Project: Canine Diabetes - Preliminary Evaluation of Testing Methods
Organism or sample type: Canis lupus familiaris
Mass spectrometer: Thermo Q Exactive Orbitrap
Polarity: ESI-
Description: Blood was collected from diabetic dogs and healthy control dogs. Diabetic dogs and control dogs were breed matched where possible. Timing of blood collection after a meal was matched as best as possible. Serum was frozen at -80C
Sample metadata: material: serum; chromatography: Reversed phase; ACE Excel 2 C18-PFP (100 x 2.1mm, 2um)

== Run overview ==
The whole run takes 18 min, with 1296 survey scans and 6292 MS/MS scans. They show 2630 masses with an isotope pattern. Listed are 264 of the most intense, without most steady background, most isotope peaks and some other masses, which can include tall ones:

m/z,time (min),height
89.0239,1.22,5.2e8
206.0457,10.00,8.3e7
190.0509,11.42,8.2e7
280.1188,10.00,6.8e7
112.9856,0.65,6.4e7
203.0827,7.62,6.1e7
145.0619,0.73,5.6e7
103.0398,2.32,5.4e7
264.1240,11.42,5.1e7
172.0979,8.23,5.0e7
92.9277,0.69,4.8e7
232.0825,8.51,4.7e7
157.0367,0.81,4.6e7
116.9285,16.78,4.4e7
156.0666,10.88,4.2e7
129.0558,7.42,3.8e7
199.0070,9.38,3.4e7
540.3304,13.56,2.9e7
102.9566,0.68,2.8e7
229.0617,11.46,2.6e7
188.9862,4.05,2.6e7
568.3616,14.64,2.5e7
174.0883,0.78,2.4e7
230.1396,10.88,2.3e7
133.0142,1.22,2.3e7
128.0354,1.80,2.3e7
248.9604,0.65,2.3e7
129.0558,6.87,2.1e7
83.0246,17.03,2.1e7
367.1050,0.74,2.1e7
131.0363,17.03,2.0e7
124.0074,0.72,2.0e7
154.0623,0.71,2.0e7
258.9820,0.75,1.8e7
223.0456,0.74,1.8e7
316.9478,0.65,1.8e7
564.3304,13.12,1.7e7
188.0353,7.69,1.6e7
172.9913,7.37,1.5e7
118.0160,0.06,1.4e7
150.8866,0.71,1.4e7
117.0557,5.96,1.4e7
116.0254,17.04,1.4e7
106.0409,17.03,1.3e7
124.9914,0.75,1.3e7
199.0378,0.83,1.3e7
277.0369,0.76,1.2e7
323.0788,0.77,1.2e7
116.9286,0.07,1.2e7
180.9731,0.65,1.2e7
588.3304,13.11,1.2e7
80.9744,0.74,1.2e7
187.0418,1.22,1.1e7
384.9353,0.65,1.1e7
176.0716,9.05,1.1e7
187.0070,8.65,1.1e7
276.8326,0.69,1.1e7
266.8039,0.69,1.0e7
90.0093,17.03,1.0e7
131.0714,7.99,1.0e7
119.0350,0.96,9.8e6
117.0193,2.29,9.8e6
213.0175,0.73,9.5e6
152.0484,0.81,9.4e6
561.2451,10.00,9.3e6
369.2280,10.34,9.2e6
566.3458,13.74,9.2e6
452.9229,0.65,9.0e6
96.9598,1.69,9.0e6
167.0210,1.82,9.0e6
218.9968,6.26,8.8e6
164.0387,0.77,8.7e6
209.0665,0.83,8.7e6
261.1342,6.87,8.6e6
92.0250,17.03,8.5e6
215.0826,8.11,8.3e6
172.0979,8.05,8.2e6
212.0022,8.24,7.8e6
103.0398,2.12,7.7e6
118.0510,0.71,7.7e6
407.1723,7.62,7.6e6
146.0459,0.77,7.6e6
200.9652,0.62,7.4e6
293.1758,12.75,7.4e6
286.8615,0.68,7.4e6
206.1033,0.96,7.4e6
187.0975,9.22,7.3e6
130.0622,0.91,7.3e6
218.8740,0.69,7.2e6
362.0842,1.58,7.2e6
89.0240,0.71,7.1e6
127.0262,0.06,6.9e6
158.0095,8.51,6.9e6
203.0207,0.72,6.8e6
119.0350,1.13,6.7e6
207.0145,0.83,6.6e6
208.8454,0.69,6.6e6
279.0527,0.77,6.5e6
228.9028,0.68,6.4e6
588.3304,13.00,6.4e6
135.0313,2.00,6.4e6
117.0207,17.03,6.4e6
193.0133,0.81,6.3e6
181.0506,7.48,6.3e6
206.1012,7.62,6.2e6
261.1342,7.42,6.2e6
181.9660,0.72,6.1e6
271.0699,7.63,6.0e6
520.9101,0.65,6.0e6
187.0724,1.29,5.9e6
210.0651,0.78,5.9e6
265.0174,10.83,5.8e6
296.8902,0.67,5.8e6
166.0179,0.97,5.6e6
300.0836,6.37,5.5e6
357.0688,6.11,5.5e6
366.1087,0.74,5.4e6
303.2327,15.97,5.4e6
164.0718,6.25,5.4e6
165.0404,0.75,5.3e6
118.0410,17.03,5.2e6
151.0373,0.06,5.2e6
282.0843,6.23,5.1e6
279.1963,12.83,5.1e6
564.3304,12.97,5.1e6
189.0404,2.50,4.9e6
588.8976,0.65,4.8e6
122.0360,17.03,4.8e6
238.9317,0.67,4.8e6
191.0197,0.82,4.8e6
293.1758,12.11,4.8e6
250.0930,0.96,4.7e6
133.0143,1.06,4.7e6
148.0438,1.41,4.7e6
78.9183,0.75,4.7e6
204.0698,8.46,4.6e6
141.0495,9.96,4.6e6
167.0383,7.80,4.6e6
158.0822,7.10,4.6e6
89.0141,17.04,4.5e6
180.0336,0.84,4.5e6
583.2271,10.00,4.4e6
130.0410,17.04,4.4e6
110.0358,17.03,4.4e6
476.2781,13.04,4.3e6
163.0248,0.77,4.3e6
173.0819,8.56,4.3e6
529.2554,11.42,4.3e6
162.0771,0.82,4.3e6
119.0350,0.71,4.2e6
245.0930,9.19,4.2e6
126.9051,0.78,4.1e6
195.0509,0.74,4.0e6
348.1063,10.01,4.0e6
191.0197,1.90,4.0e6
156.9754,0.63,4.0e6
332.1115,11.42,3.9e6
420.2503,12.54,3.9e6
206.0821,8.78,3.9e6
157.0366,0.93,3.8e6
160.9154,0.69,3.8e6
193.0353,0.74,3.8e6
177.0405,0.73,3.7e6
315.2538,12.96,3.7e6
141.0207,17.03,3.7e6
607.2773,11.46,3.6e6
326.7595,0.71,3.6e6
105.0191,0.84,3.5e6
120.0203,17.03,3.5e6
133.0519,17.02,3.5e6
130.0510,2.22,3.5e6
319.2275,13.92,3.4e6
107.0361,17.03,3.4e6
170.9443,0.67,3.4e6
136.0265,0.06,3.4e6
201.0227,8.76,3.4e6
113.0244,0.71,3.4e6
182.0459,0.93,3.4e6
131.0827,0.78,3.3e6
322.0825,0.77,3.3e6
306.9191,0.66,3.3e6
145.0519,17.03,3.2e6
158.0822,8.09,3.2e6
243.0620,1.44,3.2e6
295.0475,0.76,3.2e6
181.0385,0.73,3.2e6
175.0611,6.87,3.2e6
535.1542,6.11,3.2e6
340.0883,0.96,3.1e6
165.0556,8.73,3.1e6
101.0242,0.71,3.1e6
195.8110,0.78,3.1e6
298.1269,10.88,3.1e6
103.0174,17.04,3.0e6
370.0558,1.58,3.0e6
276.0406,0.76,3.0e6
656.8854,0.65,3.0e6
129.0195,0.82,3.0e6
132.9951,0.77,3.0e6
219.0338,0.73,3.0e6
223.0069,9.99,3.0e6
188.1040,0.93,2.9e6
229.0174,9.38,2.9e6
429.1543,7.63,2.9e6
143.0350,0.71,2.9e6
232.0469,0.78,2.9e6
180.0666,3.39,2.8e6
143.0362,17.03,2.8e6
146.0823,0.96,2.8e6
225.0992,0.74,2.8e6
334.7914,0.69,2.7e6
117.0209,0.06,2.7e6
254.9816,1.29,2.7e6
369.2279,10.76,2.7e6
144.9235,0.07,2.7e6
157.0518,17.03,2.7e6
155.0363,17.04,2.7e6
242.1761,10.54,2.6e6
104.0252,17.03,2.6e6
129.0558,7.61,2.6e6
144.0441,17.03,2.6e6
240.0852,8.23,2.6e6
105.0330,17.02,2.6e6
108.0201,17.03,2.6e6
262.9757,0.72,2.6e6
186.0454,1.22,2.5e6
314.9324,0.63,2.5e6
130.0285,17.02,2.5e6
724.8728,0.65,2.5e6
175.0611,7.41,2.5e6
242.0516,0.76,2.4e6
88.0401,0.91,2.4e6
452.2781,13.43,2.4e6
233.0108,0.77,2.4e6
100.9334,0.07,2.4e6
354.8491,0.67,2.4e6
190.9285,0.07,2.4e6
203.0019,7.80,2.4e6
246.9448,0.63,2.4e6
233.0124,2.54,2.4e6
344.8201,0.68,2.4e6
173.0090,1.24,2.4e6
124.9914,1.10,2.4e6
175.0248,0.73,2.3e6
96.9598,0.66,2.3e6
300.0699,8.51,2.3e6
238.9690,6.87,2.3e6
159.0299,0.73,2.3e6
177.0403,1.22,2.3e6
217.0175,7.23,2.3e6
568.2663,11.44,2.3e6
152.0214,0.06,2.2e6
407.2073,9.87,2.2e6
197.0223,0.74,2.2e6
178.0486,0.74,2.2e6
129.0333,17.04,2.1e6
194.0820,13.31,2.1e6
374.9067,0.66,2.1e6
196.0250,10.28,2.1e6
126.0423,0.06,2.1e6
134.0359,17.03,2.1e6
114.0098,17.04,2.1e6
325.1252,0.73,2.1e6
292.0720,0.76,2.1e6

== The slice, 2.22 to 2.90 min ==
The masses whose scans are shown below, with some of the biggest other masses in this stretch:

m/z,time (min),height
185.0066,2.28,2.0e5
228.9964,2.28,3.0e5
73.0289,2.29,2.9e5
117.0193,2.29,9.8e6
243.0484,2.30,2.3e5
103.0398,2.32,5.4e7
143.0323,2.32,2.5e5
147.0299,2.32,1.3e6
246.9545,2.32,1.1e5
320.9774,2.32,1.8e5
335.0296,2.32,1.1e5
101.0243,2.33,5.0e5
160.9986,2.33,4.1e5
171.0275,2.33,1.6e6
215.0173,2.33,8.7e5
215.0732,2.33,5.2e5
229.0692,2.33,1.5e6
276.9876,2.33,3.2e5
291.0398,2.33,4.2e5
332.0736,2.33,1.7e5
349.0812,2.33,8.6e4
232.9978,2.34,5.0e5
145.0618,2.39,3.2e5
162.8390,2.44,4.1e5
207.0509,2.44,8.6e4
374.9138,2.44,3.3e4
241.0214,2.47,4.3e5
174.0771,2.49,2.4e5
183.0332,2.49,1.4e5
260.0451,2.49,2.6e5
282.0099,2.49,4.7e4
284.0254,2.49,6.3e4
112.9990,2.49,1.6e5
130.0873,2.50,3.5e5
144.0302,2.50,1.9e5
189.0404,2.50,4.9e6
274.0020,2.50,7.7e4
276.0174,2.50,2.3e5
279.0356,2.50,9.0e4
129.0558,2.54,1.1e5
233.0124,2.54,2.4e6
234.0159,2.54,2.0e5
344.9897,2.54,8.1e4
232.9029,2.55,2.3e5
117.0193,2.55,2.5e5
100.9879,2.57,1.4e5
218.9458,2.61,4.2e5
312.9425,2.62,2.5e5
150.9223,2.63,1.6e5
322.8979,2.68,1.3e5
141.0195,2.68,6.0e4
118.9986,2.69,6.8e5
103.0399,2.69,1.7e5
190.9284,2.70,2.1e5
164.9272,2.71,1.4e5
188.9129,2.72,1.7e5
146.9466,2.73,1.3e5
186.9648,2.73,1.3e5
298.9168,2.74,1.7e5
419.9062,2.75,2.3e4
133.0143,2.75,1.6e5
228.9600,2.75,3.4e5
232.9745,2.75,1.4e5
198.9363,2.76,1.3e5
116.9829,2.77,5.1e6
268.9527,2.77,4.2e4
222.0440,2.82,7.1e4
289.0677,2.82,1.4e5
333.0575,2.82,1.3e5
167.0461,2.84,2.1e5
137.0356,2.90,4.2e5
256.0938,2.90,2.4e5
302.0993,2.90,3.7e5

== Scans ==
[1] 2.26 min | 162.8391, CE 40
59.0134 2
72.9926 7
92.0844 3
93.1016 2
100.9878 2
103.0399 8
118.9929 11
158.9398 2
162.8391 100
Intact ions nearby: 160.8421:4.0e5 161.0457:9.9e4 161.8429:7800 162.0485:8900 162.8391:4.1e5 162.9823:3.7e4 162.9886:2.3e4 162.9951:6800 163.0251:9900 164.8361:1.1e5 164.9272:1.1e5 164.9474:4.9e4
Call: Formula: undetermined. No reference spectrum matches.

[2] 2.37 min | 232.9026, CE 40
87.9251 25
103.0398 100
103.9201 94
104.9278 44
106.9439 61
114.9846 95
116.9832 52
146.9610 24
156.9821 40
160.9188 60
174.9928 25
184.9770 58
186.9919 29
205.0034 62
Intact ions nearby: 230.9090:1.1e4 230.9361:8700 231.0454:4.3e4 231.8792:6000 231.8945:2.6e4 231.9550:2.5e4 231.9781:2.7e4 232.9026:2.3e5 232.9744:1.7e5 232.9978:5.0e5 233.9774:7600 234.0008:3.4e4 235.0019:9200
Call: Reads as inorganic or metal-containing ion. (p = 0.80) The spectrum may be mixed.

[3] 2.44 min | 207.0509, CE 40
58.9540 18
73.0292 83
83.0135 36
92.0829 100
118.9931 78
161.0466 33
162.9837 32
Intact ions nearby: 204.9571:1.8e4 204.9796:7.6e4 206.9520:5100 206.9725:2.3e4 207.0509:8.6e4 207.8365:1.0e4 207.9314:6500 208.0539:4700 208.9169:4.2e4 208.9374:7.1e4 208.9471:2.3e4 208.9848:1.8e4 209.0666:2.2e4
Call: Ion formula C7H11O7-; adduct and structure open. Some main peaks are unassigned, so the spectrum may be mixed.

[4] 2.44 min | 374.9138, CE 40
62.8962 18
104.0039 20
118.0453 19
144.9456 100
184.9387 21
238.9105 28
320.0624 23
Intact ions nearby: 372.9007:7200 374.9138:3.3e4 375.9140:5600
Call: Reads as inorganic or metal-containing ion. (p = 0.80)

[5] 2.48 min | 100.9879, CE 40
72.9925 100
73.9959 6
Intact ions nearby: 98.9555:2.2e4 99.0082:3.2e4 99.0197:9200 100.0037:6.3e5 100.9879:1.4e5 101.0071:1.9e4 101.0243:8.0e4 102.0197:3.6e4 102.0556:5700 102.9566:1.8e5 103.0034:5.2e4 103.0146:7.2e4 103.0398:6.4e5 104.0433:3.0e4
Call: C3HO4-; most likely C3H2O4 as [M-H]-. No structure assigned. (p = 0.93).
Peaks: 72.9925 = C2HO3- (loss of CO)
Ranked candidates: 4-hydroxyoxetane-2,3-dione, O=C1OC(O)C1=O as [M-H]-, p=0.13; 2,3-Dioxopropanoic acid, O=CC(=O)C(=O)O as [M-H]-, p=0.09; 2,5,6-trioxatricyclo[2.1.1.01,4]hexan-3-ol, OC1OC23OC12O3 as [M-H]-, p=0.06; formyl 2-oxoacetate, O=COC(=O)C=O as [M-H]-, p=0.04; Tartronic acid, O=C(O)C(O)C(=O)O as [M-H-H2O]-, p=0.03; none of these, p=0.65

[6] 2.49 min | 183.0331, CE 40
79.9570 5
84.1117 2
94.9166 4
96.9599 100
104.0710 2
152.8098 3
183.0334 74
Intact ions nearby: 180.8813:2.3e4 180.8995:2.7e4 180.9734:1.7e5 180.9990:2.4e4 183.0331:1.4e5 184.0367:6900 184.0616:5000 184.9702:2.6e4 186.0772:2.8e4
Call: C5H11O5S-; most likely C5H12O5S as [M-H]-. No structure assigned. (p = 0.81).
Peaks: 96.9599 = HO4S- (loss of C5H10O); 183.0334 = C5H11O5S- precursor
Ranked candidates for C5H12O5S [M-H]-: 1-hydroxypentan-3-yl hydrogen sulfate, CCC(CCO)OS(=O)(=O)O, p=0.07; (3-methoxy-2-methylpropyl) hydrogen sulfate, COCC(C)COS(=O)(=O)O, p=0.06; 4-hydroxypentyl hydrogen sulfate, CC(O)CCCOS(=O)(=O)O, p=0.04; 1-methoxybutan-2-yl hydrogen sulfate, CCC(COC)OS(=O)(=O)O, p=0.04; none of these, p=0.79

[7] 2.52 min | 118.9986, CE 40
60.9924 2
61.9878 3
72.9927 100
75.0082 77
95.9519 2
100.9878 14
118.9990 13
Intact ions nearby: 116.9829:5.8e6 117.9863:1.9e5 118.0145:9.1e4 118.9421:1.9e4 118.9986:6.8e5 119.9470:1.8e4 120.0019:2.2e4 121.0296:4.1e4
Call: Ion formula C3H3O5-; adduct and structure open. (p = 1.00).
Peaks: 72.9927 = C2HO3- (loss of CH2O2); 75.0082 = C2H3O3- (loss of CO2); 100.9878 = C3HO4- (loss of H2O); 118.9990 = C3H3O5- precursor

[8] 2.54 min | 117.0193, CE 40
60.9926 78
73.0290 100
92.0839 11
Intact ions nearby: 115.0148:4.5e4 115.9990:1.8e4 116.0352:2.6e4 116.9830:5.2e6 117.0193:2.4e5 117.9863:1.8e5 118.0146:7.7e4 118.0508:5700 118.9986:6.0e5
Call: Ion formula C4H5O4-; adduct and structure open. (p = 0.99).
Peaks: 60.9926 = CHO3- (loss of C3H4O); 73.0290 = C3H5O2- (loss of CO2)

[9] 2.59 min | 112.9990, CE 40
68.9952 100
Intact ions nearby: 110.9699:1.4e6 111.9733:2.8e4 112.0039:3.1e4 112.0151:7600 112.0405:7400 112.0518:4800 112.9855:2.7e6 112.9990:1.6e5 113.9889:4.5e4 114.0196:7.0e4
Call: Best ion formula, uncertain: C3HN2O3-. A better scan would help confirm this. Some main peaks are unassigned, so the spectrum may be mixed. The spectrum may be mixed.

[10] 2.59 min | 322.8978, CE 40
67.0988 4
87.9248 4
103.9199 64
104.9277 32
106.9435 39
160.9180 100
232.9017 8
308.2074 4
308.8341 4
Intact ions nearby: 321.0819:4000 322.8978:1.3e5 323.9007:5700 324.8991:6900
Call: Reads as inorganic or metal-containing ion. (p = 0.80)

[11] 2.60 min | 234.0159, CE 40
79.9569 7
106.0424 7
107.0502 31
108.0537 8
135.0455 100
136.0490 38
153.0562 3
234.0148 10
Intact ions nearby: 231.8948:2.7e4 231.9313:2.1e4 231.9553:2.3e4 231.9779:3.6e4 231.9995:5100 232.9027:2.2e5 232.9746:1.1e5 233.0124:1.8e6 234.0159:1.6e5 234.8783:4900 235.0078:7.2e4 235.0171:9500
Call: C8H9O6S-; most likely C8H10O6S as [M-H]-. No structure assigned. What was isolated is the M+1 isotope of that ion. (p = 0.93)

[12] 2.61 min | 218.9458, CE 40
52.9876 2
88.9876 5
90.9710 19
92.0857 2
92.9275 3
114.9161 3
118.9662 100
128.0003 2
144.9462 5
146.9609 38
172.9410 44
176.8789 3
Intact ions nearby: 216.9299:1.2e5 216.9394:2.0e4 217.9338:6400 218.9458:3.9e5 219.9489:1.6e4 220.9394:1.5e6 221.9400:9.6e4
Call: Reads as inorganic or metal-containing ion. (p = 0.80)

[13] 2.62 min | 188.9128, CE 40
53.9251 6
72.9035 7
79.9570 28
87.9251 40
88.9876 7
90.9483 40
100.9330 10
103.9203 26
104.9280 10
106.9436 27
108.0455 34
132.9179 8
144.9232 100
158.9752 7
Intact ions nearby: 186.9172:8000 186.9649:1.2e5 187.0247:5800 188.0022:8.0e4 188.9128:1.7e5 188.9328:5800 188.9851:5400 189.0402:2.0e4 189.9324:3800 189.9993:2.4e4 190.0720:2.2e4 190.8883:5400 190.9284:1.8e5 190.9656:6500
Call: Reads as inorganic or metal-containing ion. (p = 0.80)

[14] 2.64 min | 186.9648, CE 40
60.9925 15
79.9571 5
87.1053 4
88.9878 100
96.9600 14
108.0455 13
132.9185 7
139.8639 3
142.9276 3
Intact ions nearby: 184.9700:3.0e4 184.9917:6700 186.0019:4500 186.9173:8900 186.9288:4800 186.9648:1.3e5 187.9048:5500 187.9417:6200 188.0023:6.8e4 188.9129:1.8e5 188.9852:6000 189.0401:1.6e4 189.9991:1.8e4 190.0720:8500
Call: Mass differences fit H3PO4 to 88.9878. Formula: undetermined. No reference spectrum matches.

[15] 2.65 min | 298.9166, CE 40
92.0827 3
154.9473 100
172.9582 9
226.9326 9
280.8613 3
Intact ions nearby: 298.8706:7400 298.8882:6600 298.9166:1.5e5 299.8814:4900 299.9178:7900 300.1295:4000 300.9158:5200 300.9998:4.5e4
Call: Reads as inorganic or metal-containing ion. (p = 0.80)

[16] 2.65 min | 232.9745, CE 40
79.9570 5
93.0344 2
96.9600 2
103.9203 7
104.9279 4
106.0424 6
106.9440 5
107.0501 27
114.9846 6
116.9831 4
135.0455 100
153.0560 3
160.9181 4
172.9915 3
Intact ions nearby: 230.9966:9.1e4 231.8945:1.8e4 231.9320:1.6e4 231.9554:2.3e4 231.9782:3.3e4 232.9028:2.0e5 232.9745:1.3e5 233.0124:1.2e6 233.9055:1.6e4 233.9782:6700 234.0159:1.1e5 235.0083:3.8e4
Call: Reads as inorganic or metal-containing ion. A better scan would help confirm this. (p = 0.78) The spectrum may be mixed.

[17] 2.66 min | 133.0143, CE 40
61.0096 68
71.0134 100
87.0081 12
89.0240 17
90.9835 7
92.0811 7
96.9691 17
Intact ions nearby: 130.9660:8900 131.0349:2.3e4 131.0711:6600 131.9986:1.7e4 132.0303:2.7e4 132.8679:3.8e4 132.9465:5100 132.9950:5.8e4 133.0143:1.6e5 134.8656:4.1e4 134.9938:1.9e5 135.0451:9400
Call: Ion formula C4H5O5-; adduct and structure open. (p = 1.00).
Peaks: 71.0134 = C3H3O2- (loss of CH2O3); 87.0081 = C3H3O3- (loss of CH2O2); 89.0240 = C3H5O3- (loss of CO2)

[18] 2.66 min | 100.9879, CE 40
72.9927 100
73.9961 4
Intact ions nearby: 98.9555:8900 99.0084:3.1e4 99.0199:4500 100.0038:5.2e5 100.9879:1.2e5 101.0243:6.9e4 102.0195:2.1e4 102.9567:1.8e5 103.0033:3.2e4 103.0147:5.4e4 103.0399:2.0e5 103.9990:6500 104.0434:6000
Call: C3HO4-; most likely C3H2O4 as [M-H]-. No structure assigned. (p = 0.94).
Peaks: 72.9927 = C2HO3- (loss of CO)
Ranked candidates for C3H2O4 [M-H]-: 4-hydroxyoxetane-2,3-dione, O=C1OC(O)C1=O, p=0.18; 2,5,6-trioxatricyclo[2.1.1.01,4]hexan-3-ol, OC1OC23OC12O3, p=0.12; formyl 2-oxoacetate, O=COC(=O)C=O, p=0.05; none of these, p=0.65

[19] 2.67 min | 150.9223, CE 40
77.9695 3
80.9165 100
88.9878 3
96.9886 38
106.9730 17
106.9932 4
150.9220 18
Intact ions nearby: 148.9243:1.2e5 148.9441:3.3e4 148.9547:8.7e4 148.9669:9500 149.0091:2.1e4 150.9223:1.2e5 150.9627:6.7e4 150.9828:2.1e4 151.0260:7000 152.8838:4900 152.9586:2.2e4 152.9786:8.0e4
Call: Reads as inorganic or metal-containing ion. (p = 0.80)

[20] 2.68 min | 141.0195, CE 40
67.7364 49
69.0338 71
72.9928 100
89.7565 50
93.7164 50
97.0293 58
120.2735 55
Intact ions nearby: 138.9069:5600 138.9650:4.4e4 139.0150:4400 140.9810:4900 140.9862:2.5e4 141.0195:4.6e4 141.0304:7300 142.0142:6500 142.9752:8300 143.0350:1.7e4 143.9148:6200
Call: C6H5O4-; most likely C6H6O4 as [M-H]-. No structure assigned. (p = 0.84).
Peaks: 69.0338 = C4H5O- (loss of C2O3); 72.9928 = C2HO3- (loss of C4H4O); 97.0293 = C5H5O2- (loss of CO2)
Ranked candidates for C6H6O4 [M-H]-: cis,cis-muconic acid, O=C(O)C=CC=CC(=O)O, p=0.33; 2-Hydroxymuconate semialdehyde, O=C(O)C(=O)C=CC=CO, p=0.07; none of these, p=0.60

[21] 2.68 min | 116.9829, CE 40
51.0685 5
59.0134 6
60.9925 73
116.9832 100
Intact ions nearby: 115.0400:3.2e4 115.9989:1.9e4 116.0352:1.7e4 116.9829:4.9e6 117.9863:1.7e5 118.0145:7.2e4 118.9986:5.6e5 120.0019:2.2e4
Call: Ion formula C3HO5-; adduct and structure open. May be an in-source fragment. (p = 0.99).
Peaks: 60.9925 = CHO3- (loss of C2O2); 116.9832 = C3HO5- precursor

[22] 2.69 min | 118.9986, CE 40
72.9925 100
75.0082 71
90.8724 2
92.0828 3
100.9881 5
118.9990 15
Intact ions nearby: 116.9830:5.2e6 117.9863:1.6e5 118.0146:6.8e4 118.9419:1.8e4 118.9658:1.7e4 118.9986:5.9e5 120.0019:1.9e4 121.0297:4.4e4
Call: Ion formula C3H3O5-; adduct and structure open. (p = 1.00).
Peaks: 72.9925 = C2HO3- (loss of CH2O2); 75.0082 = C2H3O3- (loss of CO2); 100.9881 = C3HO4- (loss of H2O); 118.9990 = C3H3O5- precursor

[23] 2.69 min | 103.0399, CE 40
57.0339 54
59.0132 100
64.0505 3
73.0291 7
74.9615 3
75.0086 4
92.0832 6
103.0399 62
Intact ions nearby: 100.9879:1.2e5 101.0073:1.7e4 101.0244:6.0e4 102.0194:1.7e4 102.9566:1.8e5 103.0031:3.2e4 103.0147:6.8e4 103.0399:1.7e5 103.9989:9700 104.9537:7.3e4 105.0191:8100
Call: Ion formula C4H7O3-; adduct and structure open. (p = 1.00).
Peaks: 57.0339 = C3H5O- (loss of CH2O2); 59.0132 = C2H3O2- (loss of C2H4O); 73.0291 = C3H5O2- (loss of CH2O); 103.0399 = C4H7O3- precursor

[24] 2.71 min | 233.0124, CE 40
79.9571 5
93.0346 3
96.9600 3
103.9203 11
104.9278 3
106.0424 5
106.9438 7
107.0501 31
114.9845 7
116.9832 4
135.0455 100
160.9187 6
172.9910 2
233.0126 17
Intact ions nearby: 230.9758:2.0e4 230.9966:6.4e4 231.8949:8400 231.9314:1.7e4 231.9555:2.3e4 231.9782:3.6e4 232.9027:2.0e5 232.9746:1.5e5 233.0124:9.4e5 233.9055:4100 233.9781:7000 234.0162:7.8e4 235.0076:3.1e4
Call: C8H9O6S-; most likely C8H10O6S as [M-H]-. No structure assigned. (p = 1.00).
Peaks: 107.0501 = C7H7O-; 135.0455 = C8H7O2- (loss of H2O4S); 233.0126 = C8H9O6S- precursor
Ranked candidates for C8H10O6S [M-H]-: O=S(=O)(O)Oc1ccc(C(O)CO)cc1 (in silico), p=0.19; none of these, p=0.81

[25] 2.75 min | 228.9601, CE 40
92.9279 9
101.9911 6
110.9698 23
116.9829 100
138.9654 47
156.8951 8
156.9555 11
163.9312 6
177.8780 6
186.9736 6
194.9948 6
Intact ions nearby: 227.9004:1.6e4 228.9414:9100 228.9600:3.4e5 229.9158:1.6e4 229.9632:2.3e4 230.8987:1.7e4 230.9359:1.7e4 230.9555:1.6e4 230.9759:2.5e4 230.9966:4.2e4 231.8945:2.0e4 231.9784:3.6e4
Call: Reads as inorganic or metal-containing ion. (p = 0.80)

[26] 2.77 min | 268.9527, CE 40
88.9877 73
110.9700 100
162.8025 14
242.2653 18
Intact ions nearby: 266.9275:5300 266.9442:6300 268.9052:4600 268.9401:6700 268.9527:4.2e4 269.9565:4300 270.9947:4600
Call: Reads as inorganic or metal-containing ion. (p = 0.65)

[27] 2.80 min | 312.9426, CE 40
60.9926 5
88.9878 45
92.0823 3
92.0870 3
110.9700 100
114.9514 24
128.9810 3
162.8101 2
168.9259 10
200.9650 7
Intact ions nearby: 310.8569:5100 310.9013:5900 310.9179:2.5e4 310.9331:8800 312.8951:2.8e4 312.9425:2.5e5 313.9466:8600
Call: Reads as inorganic or metal-containing ion. (p = 0.80)

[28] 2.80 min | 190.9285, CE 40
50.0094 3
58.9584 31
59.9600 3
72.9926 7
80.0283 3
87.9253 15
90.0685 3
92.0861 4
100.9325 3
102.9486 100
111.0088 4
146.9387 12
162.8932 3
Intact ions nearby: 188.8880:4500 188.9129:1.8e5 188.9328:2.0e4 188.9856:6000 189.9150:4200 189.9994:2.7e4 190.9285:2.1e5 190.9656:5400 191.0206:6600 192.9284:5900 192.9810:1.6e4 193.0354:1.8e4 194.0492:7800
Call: Reads as inorganic or metal-containing ion. (p = 0.80)

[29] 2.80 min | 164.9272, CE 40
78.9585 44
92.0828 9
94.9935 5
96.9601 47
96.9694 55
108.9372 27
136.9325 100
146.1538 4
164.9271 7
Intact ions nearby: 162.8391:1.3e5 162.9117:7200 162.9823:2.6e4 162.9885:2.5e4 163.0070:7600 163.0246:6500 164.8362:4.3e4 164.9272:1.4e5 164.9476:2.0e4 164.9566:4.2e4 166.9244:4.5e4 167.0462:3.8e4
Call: Reads as inorganic or metal-containing ion. (p = 0.80)

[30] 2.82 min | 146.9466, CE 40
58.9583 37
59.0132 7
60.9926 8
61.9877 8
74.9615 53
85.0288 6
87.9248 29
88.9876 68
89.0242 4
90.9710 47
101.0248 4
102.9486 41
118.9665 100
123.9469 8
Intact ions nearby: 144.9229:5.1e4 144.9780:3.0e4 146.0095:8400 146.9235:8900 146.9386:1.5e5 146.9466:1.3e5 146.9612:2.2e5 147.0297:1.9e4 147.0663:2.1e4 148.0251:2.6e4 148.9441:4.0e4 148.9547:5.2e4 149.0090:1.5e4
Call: Reads as inorganic or metal-containing ion. (p = 0.80) The spectrum may be mixed.

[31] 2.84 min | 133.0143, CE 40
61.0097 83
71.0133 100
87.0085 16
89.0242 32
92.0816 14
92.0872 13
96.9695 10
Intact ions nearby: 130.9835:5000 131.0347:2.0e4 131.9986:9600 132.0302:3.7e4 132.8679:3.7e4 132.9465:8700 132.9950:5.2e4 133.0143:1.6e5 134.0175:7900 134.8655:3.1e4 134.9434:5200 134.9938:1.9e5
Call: Ion formula C4H5O5-; adduct and structure open. (p = 1.00).
Peaks: 71.0133 = C3H3O2- (loss of CH2O3); 87.0085 = C3H3O3- (loss of CH2O2); 89.0242 = C3H5O3- (loss of CO2)

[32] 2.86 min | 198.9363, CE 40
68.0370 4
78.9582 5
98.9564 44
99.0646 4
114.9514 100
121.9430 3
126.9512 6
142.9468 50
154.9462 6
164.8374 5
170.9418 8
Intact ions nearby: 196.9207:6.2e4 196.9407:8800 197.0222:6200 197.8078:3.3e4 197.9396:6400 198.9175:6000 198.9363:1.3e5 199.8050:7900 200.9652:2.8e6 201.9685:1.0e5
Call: Reads as inorganic or metal-containing ion. (p = 0.80)

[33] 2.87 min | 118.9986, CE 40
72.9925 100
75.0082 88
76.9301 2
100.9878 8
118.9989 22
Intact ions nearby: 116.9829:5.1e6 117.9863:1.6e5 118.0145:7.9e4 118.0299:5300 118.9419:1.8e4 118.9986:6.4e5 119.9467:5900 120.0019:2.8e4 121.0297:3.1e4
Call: Ion formula C3H3O5-; adduct and structure open. (p = 1.00).
Peaks: 72.9925 = C2HO3- (loss of CH2O2); 75.0082 = C2H3O3- (loss of CO2); 100.9878 = C3HO4- (loss of H2O); 118.9989 = C3H3O5- precursor

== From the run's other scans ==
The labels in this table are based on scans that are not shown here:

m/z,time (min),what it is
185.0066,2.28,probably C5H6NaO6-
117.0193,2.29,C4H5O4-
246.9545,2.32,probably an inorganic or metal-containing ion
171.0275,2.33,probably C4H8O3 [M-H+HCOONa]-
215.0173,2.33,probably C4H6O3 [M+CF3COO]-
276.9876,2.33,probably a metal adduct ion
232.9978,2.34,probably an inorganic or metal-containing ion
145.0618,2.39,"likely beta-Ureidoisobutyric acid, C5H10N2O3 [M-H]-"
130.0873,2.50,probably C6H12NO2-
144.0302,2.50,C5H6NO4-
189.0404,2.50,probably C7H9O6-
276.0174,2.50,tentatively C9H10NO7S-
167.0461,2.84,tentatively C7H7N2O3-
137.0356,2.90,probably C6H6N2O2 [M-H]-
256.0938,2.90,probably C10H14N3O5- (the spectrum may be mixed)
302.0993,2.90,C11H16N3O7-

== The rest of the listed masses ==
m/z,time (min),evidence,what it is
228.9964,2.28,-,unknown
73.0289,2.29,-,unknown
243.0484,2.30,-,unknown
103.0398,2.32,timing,probably [M-H]- of the molecule that gives 171.0275 (C4H8O3)
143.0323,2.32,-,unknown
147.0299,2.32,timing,probably [M+HCOO]- of the molecule that gives 215.0173 (C4H6O3)
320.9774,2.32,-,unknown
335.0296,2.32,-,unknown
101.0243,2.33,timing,probably [M-H]- of the molecule that gives 215.0173 (C4H6O3)
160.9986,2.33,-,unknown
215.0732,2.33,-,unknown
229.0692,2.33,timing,probably [2M+Na-2H]- of the molecule that gives 171.0275 (C4H8O3)
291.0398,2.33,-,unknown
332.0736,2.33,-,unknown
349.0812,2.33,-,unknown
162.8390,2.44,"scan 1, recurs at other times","unknown (perhaps background, or a peak's tail)"
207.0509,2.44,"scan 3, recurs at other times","probably C7H11O7- (the spectrum may be mixed) (perhaps background, or a peak's tail)"
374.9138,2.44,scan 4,probably an inorganic or metal-containing ion
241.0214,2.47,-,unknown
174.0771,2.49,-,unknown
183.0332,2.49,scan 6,probably C5H12O5S [M-H]-
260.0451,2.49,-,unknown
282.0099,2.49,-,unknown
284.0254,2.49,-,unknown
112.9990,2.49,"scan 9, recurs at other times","tentatively C3HN2O3- (the spectrum may be mixed) (perhaps background, or a peak's tail)"
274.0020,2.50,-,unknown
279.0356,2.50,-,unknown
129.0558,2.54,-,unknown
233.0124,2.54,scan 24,probably C8H10O6S [M-H]-
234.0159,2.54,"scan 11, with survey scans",probably an isotope peak of 233.0124
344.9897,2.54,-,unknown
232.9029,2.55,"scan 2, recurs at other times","probably an inorganic or metal-containing ion (perhaps background, or a peak's tail)"
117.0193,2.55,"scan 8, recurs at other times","C4H5O4- (perhaps background, or a peak's tail)"
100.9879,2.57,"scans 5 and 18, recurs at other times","probably C3H2O4 [M-H]- (perhaps background, or a peak's tail)"
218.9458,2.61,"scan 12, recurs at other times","probably an inorganic or metal-containing ion (perhaps background, or a peak's tail)"
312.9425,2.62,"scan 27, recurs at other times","probably an inorganic or metal-containing ion (perhaps background, or a peak's tail)"
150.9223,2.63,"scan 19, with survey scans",probably an isotope peak of 148.9243
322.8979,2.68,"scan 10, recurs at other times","probably an inorganic or metal-containing ion (perhaps background, or a peak's tail)"
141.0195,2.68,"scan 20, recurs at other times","probably C6H6O4 [M-H]- (perhaps background, or a peak's tail)"
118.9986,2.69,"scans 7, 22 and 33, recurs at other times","C3H3O5- (perhaps background, or a peak's tail)"
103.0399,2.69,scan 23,C4H7O3-
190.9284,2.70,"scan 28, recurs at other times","probably an inorganic or metal-containing ion (perhaps background, or a peak's tail)"
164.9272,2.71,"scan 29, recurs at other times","probably an inorganic or metal-containing ion (perhaps background, or a peak's tail)"
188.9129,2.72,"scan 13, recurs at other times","probably an inorganic or metal-containing ion (perhaps background, or a peak's tail)"
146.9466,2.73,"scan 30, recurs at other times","probably an inorganic or metal-containing ion (perhaps background, or a peak's tail)"
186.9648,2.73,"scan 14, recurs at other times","unknown (perhaps background, or a peak's tail)"
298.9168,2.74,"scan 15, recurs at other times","probably an inorganic or metal-containing ion (perhaps background, or a peak's tail)"
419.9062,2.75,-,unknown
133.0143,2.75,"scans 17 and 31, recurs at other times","C4H5O5- (perhaps background, or a peak's tail)"
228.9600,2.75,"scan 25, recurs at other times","probably an inorganic or metal-containing ion (perhaps background, or a peak's tail)"
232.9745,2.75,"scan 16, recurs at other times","probably an inorganic or metal-containing ion (perhaps background, or a peak's tail)"
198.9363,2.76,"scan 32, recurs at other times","probably an inorganic or metal-containing ion (perhaps background, or a peak's tail)"
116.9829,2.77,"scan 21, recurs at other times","C3HO5- (perhaps background, or a peak's tail)"
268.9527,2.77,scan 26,probably an inorganic or metal-containing ion
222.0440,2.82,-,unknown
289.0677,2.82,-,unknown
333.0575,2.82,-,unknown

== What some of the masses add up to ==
- At 2.33 min, 3 masses probably come from one molecule, C4H8O3: 171.0275 [M-H+HCOONa]-, 103.0398 [M-H]- and 229.0692 [2M+Na-2H]-.
- At 2.33 min, 3 masses probably come from one molecule, C4H6O3: 215.0173 [M+CF3COO]-, 101.0243 [M-H]- and 147.0299 [M+HCOO]-.